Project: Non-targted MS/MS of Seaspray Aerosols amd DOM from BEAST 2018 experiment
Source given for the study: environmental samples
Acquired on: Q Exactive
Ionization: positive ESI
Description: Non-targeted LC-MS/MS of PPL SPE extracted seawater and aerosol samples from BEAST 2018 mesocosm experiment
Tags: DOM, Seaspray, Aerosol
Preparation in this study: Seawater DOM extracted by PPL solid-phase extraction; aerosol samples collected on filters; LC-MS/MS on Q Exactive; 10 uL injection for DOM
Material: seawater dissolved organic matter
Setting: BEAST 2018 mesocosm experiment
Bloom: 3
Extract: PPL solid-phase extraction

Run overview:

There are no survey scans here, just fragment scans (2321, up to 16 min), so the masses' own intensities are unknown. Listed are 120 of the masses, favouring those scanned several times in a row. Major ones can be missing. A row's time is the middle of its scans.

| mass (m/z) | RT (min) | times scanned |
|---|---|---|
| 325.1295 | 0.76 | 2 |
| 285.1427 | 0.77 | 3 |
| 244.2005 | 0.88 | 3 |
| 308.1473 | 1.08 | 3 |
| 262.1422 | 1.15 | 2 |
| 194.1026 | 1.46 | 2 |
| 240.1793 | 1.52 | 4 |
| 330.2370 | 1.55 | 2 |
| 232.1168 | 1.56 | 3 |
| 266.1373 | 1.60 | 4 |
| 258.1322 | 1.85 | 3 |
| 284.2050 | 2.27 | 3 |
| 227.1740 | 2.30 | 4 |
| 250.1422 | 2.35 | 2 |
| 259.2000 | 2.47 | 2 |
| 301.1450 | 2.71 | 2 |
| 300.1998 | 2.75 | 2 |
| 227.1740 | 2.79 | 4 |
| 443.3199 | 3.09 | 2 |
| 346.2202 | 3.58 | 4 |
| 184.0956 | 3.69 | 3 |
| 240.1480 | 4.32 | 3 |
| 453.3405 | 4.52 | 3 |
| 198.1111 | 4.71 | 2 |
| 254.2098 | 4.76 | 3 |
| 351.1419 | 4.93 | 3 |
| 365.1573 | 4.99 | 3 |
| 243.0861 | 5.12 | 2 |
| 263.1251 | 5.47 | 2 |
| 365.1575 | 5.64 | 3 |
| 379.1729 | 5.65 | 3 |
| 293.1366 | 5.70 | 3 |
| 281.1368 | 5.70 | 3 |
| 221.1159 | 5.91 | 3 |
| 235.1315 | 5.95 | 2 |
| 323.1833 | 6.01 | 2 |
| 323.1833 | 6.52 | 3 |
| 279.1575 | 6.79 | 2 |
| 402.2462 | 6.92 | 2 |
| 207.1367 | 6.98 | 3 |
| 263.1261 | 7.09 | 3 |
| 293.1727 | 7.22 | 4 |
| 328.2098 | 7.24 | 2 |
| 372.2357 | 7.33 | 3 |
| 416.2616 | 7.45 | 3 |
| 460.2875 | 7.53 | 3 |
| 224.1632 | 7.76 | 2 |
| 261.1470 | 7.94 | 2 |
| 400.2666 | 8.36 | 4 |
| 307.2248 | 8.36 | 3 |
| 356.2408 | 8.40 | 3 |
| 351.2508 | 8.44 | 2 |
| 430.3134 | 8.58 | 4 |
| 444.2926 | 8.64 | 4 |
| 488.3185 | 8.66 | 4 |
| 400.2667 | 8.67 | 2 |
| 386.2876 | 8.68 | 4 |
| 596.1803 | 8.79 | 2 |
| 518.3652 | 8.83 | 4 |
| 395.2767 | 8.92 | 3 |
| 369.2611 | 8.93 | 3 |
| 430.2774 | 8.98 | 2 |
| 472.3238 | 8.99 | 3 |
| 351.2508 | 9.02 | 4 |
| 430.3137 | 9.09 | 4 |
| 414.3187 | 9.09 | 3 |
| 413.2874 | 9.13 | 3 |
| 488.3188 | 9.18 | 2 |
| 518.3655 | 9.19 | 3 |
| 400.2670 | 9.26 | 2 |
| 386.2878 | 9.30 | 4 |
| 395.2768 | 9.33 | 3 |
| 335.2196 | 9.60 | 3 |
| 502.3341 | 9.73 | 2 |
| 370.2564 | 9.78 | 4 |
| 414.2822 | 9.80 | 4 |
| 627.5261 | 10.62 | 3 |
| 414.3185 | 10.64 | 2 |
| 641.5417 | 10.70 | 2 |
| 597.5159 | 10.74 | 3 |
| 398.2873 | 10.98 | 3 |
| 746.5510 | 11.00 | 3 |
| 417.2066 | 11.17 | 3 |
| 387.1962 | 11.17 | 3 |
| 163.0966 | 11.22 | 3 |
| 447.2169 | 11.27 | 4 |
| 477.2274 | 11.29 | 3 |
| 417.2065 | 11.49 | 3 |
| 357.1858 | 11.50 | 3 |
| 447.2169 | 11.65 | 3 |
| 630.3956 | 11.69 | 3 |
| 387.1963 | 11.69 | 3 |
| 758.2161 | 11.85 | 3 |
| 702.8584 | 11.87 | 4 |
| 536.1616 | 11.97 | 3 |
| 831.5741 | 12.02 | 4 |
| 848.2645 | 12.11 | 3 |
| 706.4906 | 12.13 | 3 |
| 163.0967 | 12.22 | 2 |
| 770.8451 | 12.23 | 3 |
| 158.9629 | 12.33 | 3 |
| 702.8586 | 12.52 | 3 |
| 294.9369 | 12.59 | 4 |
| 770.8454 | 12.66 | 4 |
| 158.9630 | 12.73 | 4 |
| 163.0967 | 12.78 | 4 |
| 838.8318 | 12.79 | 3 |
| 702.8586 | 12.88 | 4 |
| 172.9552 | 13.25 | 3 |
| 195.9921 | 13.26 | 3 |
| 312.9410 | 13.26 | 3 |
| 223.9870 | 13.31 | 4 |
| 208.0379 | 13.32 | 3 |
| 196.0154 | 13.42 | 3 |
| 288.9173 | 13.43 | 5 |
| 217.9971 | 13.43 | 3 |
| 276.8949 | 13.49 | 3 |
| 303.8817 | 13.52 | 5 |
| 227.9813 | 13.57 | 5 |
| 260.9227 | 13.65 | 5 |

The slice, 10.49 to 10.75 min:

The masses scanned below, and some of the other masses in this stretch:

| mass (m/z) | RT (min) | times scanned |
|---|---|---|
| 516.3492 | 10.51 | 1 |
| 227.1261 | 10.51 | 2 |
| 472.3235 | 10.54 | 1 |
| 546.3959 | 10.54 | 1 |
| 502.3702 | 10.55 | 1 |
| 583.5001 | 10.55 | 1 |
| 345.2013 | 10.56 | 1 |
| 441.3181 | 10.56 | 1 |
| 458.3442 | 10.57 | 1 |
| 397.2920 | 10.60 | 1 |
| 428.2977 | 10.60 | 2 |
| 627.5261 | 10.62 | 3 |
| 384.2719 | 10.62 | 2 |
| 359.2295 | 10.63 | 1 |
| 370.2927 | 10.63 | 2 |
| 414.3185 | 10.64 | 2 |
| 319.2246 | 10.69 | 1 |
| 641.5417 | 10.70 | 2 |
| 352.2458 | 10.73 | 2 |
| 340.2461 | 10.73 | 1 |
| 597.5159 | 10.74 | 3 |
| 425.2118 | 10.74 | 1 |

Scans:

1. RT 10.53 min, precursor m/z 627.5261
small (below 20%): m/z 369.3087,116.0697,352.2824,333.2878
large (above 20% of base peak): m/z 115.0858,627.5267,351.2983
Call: Likely formula C36H70N2O6 ([M+H]+, ion C36H71N2O6+). Class: Carboxylic acids and derivatives.
Fragment ions: 115.0858 C5H11N2O+; 116.0697 C5H10NO2+; 333.2878 C21H37N2O+; 351.2983 C21H39N2O2+; 352.2824 C21H38NO3+; 369.3087 C21H41N2O3+; 627.5267 C36H71N2O6+ (precursor)

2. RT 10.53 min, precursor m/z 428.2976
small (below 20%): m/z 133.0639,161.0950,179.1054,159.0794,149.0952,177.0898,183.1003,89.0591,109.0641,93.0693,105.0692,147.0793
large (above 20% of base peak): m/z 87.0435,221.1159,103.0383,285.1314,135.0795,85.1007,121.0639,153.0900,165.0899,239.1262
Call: [M+NH4]+ of C23H38O6; a weak lead is 2-[2-[2-[2-(4-nonylphenoxy)ethoxy]ethoxy]ethoxy]acetic acid, CCCCCCCCCc1ccc(OCCOCCOCCOCC(=O)O)cc1 or something close to it.
Chance of each structure for C23H38O6 [M+NH4]+: 2-[2-[2-[2-(4-nonylphenoxy)ethoxy]ethoxy]ethoxy]acetic acid, CCCCCCCCCc1ccc(OCCOCCOCCOCC(=O)O)cc1: 13%; CCC(C)CCC(CC)c1ccc(OCCOCCOCCOCC(=O)O)cc1: 4%; not listed: 83%
Fragment ions: 85.1007 C6H13+; 87.0435 C4H7O2+; 103.0383 C4H7O3+; 109.0641 C7H9O+; 121.0639 C8H9O+; 133.0639 C9H9O+; 135.0795 C9H11O+; 149.0952 C10H13O+; 153.0900 C9H13O2+; 159.0794 C11H11O+; 161.0950 C11H13O+; 165.0899 C10H13O2+; 177.0898 C11H13O2+; 179.1054 C11H15O2+; 183.1003 C10H15O3+; 221.1159 C13H17O3+; 239.1262 C13H19O4+ loss of C10H23NO2; 285.1314 C14H21O6+ loss of C9H21N

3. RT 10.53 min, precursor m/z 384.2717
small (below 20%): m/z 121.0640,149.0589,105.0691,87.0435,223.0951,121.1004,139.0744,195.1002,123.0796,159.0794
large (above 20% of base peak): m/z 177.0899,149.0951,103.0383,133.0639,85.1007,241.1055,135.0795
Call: Likely formula C21H34O5 ([M+NH4]+, ion C21H38NO5+).
Fragment ions: 85.1007 C6H13+; 87.0435 C4H7O2+; 103.0383 C4H7O3+; 105.0691 C8H9+; 121.0640 C8H9O+; 121.1004 C9H13+; 123.0796 C8H11O+; 133.0639 C9H9O+; 135.0795 C9H11O+; 139.0744 C8H11O2+; 149.0589 C9H9O2+; 149.0951 C10H13O+; 177.0899 C11H13O2+; 195.1002 C11H15O3+ loss of C10H23NO2; 241.1055 C12H17O5+ loss of C9H21N

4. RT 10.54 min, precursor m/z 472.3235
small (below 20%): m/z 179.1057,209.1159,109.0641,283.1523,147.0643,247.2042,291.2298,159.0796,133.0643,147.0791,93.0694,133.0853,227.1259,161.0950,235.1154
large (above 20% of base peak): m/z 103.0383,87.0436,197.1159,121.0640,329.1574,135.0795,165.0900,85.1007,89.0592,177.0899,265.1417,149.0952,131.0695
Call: [M+NH4]+ of C25H42O7; a weak lead is CCCCCCCCCc1ccc(OCCOCCOCCOCCOCC(=O)O)cc1 or something close to it.
Chance of each structure for C25H42O7 [M+NH4]+: CCCCCCCCCc1ccc(OCCOCCOCCOCCOCC(=O)O)cc1: 21%; CCC(C)CCC(CC)c1ccc(OCCOCCOCCOCCOCC(=O)O)cc1: 9%; CCCCCCC(C)(C)c1ccc(OCCOCCOCCOCCOCC(=O)O)cc1 (in silico): 5%; not listed: 65%
Fragment ions: 85.1007 C6H13+; 87.0436 C4H7O2+; 93.0694 C7H9+; 103.0383 C4H7O3+; 109.0641 C7H9O+; 121.0640 C8H9O+; 131.0695 C6H11O3+; 133.0643 C9H9O+; 135.0795 C9H11O+; 147.0643 C6H11O4+; 147.0791 C10H11O+; 149.0952 C10H13O+; 159.0796 C11H11O+; 161.0950 C11H13O+; 165.0900 C10H13O2+; 177.0899 C11H13O2+; 179.1057 C11H15O2+; 197.1159 C11H17O3+; 209.1159 C12H17O3+; 227.1259 C12H19O4+; 235.1154 C10H19O6+; 247.2042 C17H27O+; 283.1523 C15H23O5+ loss of C10H23NO2; 291.2298 C19H31O2+ loss of C6H15NO5; 329.1574 C16H25O7+ loss of C9H21N

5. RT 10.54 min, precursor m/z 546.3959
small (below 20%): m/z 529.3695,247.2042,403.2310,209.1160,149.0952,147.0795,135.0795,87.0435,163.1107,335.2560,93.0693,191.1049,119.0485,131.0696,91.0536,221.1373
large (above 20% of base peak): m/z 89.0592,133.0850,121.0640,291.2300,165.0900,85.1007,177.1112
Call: [M+NH4]+ of C29H52O8; a weak lead is CCCCCCCCCc1ccc(OCCOCCOCCOCCOCCOCCOCCO)cc1 or something close to it. Class: Benzene and substituted derivatives.
Chance of each structure for C29H52O8 [M+NH4]+: CCCCCCCCCc1ccc(OCCOCCOCCOCCOCCOCCOCCO)cc1: 22%; CCCCCCC(C)(C)c1ccc(OCCOCCOCCOCCOCCOCCOCCO)cc1: 18%; not listed: 60%
Fragment ions: 85.1007 C6H13+; 87.0435 C4H7O2+; 93.0693 C7H9+; 121.0640 C8H9O+; 135.0795 C9H11O+; 147.0795 C10H11O+; 149.0952 C10H13O+; 163.1107 C11H15O+; 165.0900 C10H13O2+; 191.1049 C12H15O2+; 209.1160 C12H17O3+; 247.2042 C17H27O+; 291.2300 C19H31O2+; 403.2310 C20H35O8+ loss of C9H21N; 529.3695 C29H53O8+ loss of NH3

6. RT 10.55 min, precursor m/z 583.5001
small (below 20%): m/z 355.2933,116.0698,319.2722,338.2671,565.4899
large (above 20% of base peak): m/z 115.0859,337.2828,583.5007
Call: Likely formula C34H66N2O5 ([M+H]+, ion C34H67N2O5+). Class: Carboxylic acids and derivatives.
Chance of each structure for C34H66N2O5 [M+H]+: CCCCCCCCCCCCCC(=O)OC(CCCCCCCCCCCC)CC(=O)NC(CCCN)C(=O)O (in silico): 8%; 5-amino-2-(8-tridecanoyloxyhexadecanoylamino)pentanoic acid, CCCCCCCCCCCCC(=O)OC(CCCCCCCC)CCCCCCC(=O)NC(CCCN)C(=O)O: 4%; 5-amino-2-(9-dodecanoyloxyheptadecanoylamino)pentanoic acid, CCCCCCCCCCCC(=O)OC(CCCCCCCC)CCCCCCCC(=O)NC(CCCN)C(=O)O: 4%; not listed: 84%
Fragment ions: 115.0859 C5H11N2O+; 116.0698 C5H10NO2+; 319.2722 C20H35N2O+; 337.2828 C20H37N2O2+; 338.2671 C20H36NO3+; 355.2933 C20H39N2O3+; 583.5007 C34H67N2O5+ (precursor)

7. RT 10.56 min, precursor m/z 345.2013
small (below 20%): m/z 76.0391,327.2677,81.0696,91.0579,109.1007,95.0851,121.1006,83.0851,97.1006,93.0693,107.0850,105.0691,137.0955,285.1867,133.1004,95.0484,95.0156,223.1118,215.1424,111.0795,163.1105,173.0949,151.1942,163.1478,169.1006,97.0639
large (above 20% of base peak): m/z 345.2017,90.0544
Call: The ion is C19H30NaO4+. Another ion of the same compound would help confirm this.

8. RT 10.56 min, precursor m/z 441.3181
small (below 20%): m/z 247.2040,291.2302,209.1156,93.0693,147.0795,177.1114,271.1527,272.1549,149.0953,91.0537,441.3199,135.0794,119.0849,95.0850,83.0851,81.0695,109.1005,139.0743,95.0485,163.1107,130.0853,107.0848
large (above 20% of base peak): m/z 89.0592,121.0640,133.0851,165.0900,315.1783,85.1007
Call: Likely formula C25H44O6 ([M+H]+, ion C25H45O6+). Class: Benzene and substituted derivatives.
Chance of each structure for C25H44O6 [M+H]+: CCCCCCC(C)(C)c1ccc(OCCOCCOCCOCCOCCO)cc1: 23%; CCCCCCCCCc1ccc(OCCOCCOCCOCCOCCO)cc1: 22%; not listed: 55%
Fragment ions: 85.1007 C6H13+; 91.0537 C7H7+; 93.0693 C7H9+; 121.0640 C8H9O+; 135.0794 C9H11O+; 147.0795 C10H11O+; 149.0953 C10H13O+; 165.0900 C10H13O2+; 209.1156 C12H17O3+; 247.2040 C17H27O+ loss of C8H18O5; 271.1527 C14H23O5+ loss of C11H22O; 291.2302 C19H31O2+ loss of C6H14O4; 315.1783 C16H27O6+ loss of C9H18; 441.3199 C25H45O6+ (precursor)

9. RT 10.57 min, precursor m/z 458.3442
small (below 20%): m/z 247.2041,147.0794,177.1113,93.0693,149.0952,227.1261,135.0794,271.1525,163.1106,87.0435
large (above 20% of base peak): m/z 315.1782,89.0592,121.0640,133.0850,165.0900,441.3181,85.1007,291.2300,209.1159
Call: Likely formula C25H44O6 ([M+NH4]+, ion C25H48NO6+).
Chance of each structure for C25H44O6 [M+NH4]+: CCCCCCC(C)(C)c1ccc(OCCOCCOCCOCCOCCO)cc1: 28%; CCCCCCCCCc1ccc(OCCOCCOCCOCCOCCO)cc1: 14%; not listed: 58%
Fragment ions: 85.1007 C6H13+; 93.0693 C7H9+; 121.0640 C8H9O+; 135.0794 C9H11O+; 147.0794 C10H11O+; 149.0952 C10H13O+; 163.1106 C11H15O+; 165.0900 C10H13O2+; 209.1159 C12H17O3+; 227.1261 C12H19O4+; 247.2041 C17H27O+; 271.1525 C14H23O5+ loss of C11H25NO; 315.1782 C16H27O6+ loss of C9H21N; 441.3181 C25H45O6+ loss of NH3

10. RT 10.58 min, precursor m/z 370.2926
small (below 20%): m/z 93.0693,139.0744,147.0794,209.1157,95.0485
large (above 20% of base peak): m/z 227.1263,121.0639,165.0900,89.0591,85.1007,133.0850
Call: Likely formula C21H36O4 ([M+NH4]+, ion C21H40NO4+).
Chance of each structure for C21H36O4 [M+NH4]+: CCCCCCC(C)(C)c1ccc(OCCOCCOCCO)cc1: 29%; not listed: 71%
Fragment ions: 85.1007 C6H13+; 93.0693 C7H9+; 121.0639 C8H9O+; 139.0744 C8H11O2+; 147.0794 C10H11O+; 165.0900 C10H13O2+; 227.1263 C12H19O4+ loss of C9H21N

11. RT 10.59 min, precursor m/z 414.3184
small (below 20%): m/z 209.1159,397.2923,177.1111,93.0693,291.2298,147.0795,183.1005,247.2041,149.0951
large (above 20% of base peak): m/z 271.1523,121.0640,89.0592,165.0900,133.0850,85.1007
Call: Likely formula C23H40O5 ([M+NH4]+, ion C23H44NO5+).
Fragment ions: 85.1007 C6H13+; 93.0693 C7H9+; 121.0640 C8H9O+; 147.0795 C10H11O+; 165.0900 C10H13O2+; 183.1005 C10H15O3+; 209.1159 C12H17O3+; 271.1523 C14H23O5+ loss of C9H21N; 397.2923 C23H41O5+ loss of NH3

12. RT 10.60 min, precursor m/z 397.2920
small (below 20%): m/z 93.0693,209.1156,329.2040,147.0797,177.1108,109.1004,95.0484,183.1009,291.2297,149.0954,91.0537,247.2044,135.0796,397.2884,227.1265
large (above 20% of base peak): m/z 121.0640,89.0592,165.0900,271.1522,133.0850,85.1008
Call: Elutes with scan 11, and together they fit one molecule, C23H40O5, as [M+NH4]+ there and [M+H]+ here. That would make the ion C23H41O5+.
Chance of each structure for C23H40O5 [M+H]+: CCCCCCC(C)(C)c1ccc(OCCOCCOCCOCCO)cc1: 25%; nonoxynol 4, CCCCCCCCCc1ccc(OCCOCCOCCOCCO)cc1: 19%; not listed: 56%
Fragment ions: 85.1008 C6H13+; 91.0537 C7H7+; 93.0693 C7H9+; 95.0484 C6H7O+; 109.1004 C8H13+; 121.0640 C8H9O+; 147.0797 C10H11O+; 149.0954 C10H13O+; 165.0900 C10H13O2+; 183.1009 C10H15O3+; 209.1156 C12H17O3+ loss of C11H24O2; 271.1522 C14H23O5+ loss of C9H18; 291.2297 C19H31O2+ loss of C4H10O3; 397.2884 C23H41O5+ (precursor)

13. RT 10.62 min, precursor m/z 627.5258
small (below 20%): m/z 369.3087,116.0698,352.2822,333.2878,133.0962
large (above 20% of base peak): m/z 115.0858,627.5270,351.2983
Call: Likely formula C36H70N2O6 ([M+H]+, ion C36H71N2O6+). Class: Carboxylic acids and derivatives.
Fragment ions: 115.0858 C5H11N2O+; 116.0698 C5H10NO2+; 333.2878 C21H37N2O+; 351.2983 C21H39N2O2+; 352.2822 C21H38NO3+; 369.3087 C21H41N2O3+; 627.5270 C36H71N2O6+ (precursor)

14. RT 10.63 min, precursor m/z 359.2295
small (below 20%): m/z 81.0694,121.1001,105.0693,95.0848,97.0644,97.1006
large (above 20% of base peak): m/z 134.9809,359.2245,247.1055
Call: Fragments with one fitting formula: 81.0694 C6H9+. Tentative formulas, best first: C17H37NaO4P+ 0.11.

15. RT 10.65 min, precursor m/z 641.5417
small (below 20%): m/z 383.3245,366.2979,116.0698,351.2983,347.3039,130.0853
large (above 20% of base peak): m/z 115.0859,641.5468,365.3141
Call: Likely formula C37H72N2O6 ([M+H]+, ion C37H73N2O6+). Class: Carboxylic acids and derivatives.
Chance of each structure for C37H72N2O6 [M+H]+: CC(C)CCCCCCCCCCCC(CC(=O)NC(CCCN)C(=O)O)OC(=O)CC(O)CCCCCCCCCC(C)C (in silico): 12%; CC(C)CCCCCCCCCCCC(O)CC(=O)NC(CCCN)C(=O)OC(CCCCCCCCCC(C)C)CC(=O)O (in silico): 4%; not listed: 84%
Fragment ions: 115.0859 C5H11N2O+; 116.0698 C5H10NO2+; 347.3039 C22H39N2O+; 351.2983 C21H39N2O2+; 365.3141 C22H41N2O2+; 366.2979 C22H40NO3+; 383.3245 C22H43N2O3+; 641.5468 C37H73N2O6+ (precursor)

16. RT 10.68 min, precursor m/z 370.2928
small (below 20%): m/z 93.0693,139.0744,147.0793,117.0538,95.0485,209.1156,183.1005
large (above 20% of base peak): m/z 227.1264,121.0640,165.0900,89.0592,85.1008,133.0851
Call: Likely formula C21H36O4 ([M+NH4]+, ion C21H40NO4+). Class: Phenol ethers.
Chance of each structure for C21H36O4 [M+NH4]+: CCCCCCC(C)(C)c1ccc(OCCOCCOCCO)cc1: 29%; not listed: 71%
Fragment ions: 85.1008 C6H13+; 93.0693 C7H9+; 95.0485 C6H7O+; 117.0538 C5H9O3+; 121.0640 C8H9O+; 139.0744 C8H11O2+; 147.0793 C10H11O+; 165.0900 C10H13O2+; 227.1264 C12H19O4+ loss of C9H21N

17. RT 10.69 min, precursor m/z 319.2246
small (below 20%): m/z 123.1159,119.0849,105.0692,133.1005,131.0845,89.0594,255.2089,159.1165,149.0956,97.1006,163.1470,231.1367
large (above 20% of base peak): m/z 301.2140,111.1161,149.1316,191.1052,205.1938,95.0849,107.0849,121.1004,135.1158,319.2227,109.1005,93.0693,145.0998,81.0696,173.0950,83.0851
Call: The ion is C20H31O3+.
Fragment ions: 81.0696 C6H9+; 83.0851 C6H11+; 93.0693 C7H9+; 95.0849 C7H11+; 97.1006 C7H13+; 105.0692 C8H9+; 107.0849 C8H11+; 109.1005 C8H13+; 111.1161 C8H15+; 119.0849 C9H11+; 121.1004 C9H13+ loss of C11H18O3; 123.1159 C9H15+ loss of C11H16O3; 131.0845 C10H11+ loss of C10H20O3; 133.1005 C10H13+ loss of C10H18O3; 135.1158 C10H15+ loss of C10H16O3; 145.0998 C11H13+ loss of C9H18O3; 149.0956 C10H13O+ loss of C10H18O2; 149.1316 C11H17+ loss of C9H14O3; 159.1165 C12H15+ loss of C8H16O3; 163.1470 C12H19+ loss of C8H12O3; 173.0950 C12H13O+ loss of C8H18O2; 191.1052 C12H15O2+ loss of C8H16O; 205.1938 C15H25+ loss of C5H6O3; 231.1367 C15H19O2+ loss of C5H12O; 255.2089 C19H27+ loss of CH2O2 + H2O; 301.2140 C20H29O2+ loss of H2O; 319.2227 C20H31O3+ (precursor)

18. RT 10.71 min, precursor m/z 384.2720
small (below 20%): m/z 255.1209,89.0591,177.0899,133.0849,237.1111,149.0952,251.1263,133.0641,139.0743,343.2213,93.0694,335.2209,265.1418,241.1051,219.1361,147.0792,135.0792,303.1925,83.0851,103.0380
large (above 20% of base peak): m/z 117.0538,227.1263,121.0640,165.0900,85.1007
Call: Likely formula C21H34O5 ([M+NH4]+, ion C21H38NO5+).
Fragment ions: 85.1007 C6H13+; 93.0694 C7H9+; 117.0538 C5H9O3+; 121.0640 C8H9O+; 133.0641 C9H9O+; 139.0743 C8H11O2+; 149.0952 C10H13O+; 165.0900 C10H13O2+; 177.0899 C11H13O2+; 227.1263 C12H19O4+ loss of C9H19NO; 241.1051 C12H17O5+ loss of C9H21N; 255.1209 C13H19O5+ loss of C8H19N

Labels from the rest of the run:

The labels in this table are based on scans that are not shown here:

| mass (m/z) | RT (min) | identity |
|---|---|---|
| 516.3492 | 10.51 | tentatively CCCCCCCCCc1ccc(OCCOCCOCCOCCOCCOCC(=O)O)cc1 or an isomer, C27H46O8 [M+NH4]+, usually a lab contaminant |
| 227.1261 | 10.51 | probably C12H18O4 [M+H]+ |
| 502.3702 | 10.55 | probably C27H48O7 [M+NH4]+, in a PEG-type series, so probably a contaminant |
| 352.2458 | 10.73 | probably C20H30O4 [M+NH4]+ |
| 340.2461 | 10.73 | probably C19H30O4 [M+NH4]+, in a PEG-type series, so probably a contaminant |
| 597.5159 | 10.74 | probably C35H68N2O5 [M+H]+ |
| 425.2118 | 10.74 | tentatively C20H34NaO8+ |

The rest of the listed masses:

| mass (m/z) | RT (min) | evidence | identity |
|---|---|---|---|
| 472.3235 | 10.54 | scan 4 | tentatively CCCCCCCCCc1ccc(OCCOCCOCCOCCOCC(=O)O)cc1 or an isomer, C25H42O7 [M+NH4]+, usually a lab contaminant |
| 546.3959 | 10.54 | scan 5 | tentatively CCCCCCCCCc1ccc(OCCOCCOCCOCCOCCOCCOCCO)cc1 or an isomer, C29H52O8 [M+NH4]+, usually a lab contaminant |
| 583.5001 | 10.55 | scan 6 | probably C34H66N2O5 [M+H]+ |
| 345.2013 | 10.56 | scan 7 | probably C19H30NaO4+ |
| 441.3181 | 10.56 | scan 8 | probably C25H44O6 [M+H]+ |
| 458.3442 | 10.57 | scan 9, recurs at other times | probably C25H44O6 [M+NH4]+ (perhaps background, or a peak's tail) |
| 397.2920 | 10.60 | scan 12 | probably C23H40O5 [M+H]+ |
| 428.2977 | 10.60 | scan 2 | tentatively 2-[2-[2-[2-(4-nonylphenoxy)ethoxy]ethoxy]ethoxy]acetic acid or an isomer, C23H38O6 [M+NH4]+, usually a lab contaminant |
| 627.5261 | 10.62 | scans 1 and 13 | probably C36H70N2O6 [M+H]+ |
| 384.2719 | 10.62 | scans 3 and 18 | probably C21H34O5 [M+NH4]+, in a PEG-type series, so probably a contaminant |
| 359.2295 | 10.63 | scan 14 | not assigned |
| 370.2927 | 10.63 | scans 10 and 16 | probably C21H36O4 [M+NH4]+ |
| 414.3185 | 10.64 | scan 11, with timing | probably [M+NH4]+ of the molecule that gives 397.2920 (C23H40O5) |
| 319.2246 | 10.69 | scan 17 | C20H31O3+ |
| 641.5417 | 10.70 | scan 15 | probably C37H72N2O6 [M+H]+ |

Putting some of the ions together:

- At 10.60 min, 2 masses probably come from one molecule, C23H40O5: 397.2920 [M+H]+ and 414.3185 [M+NH4]+.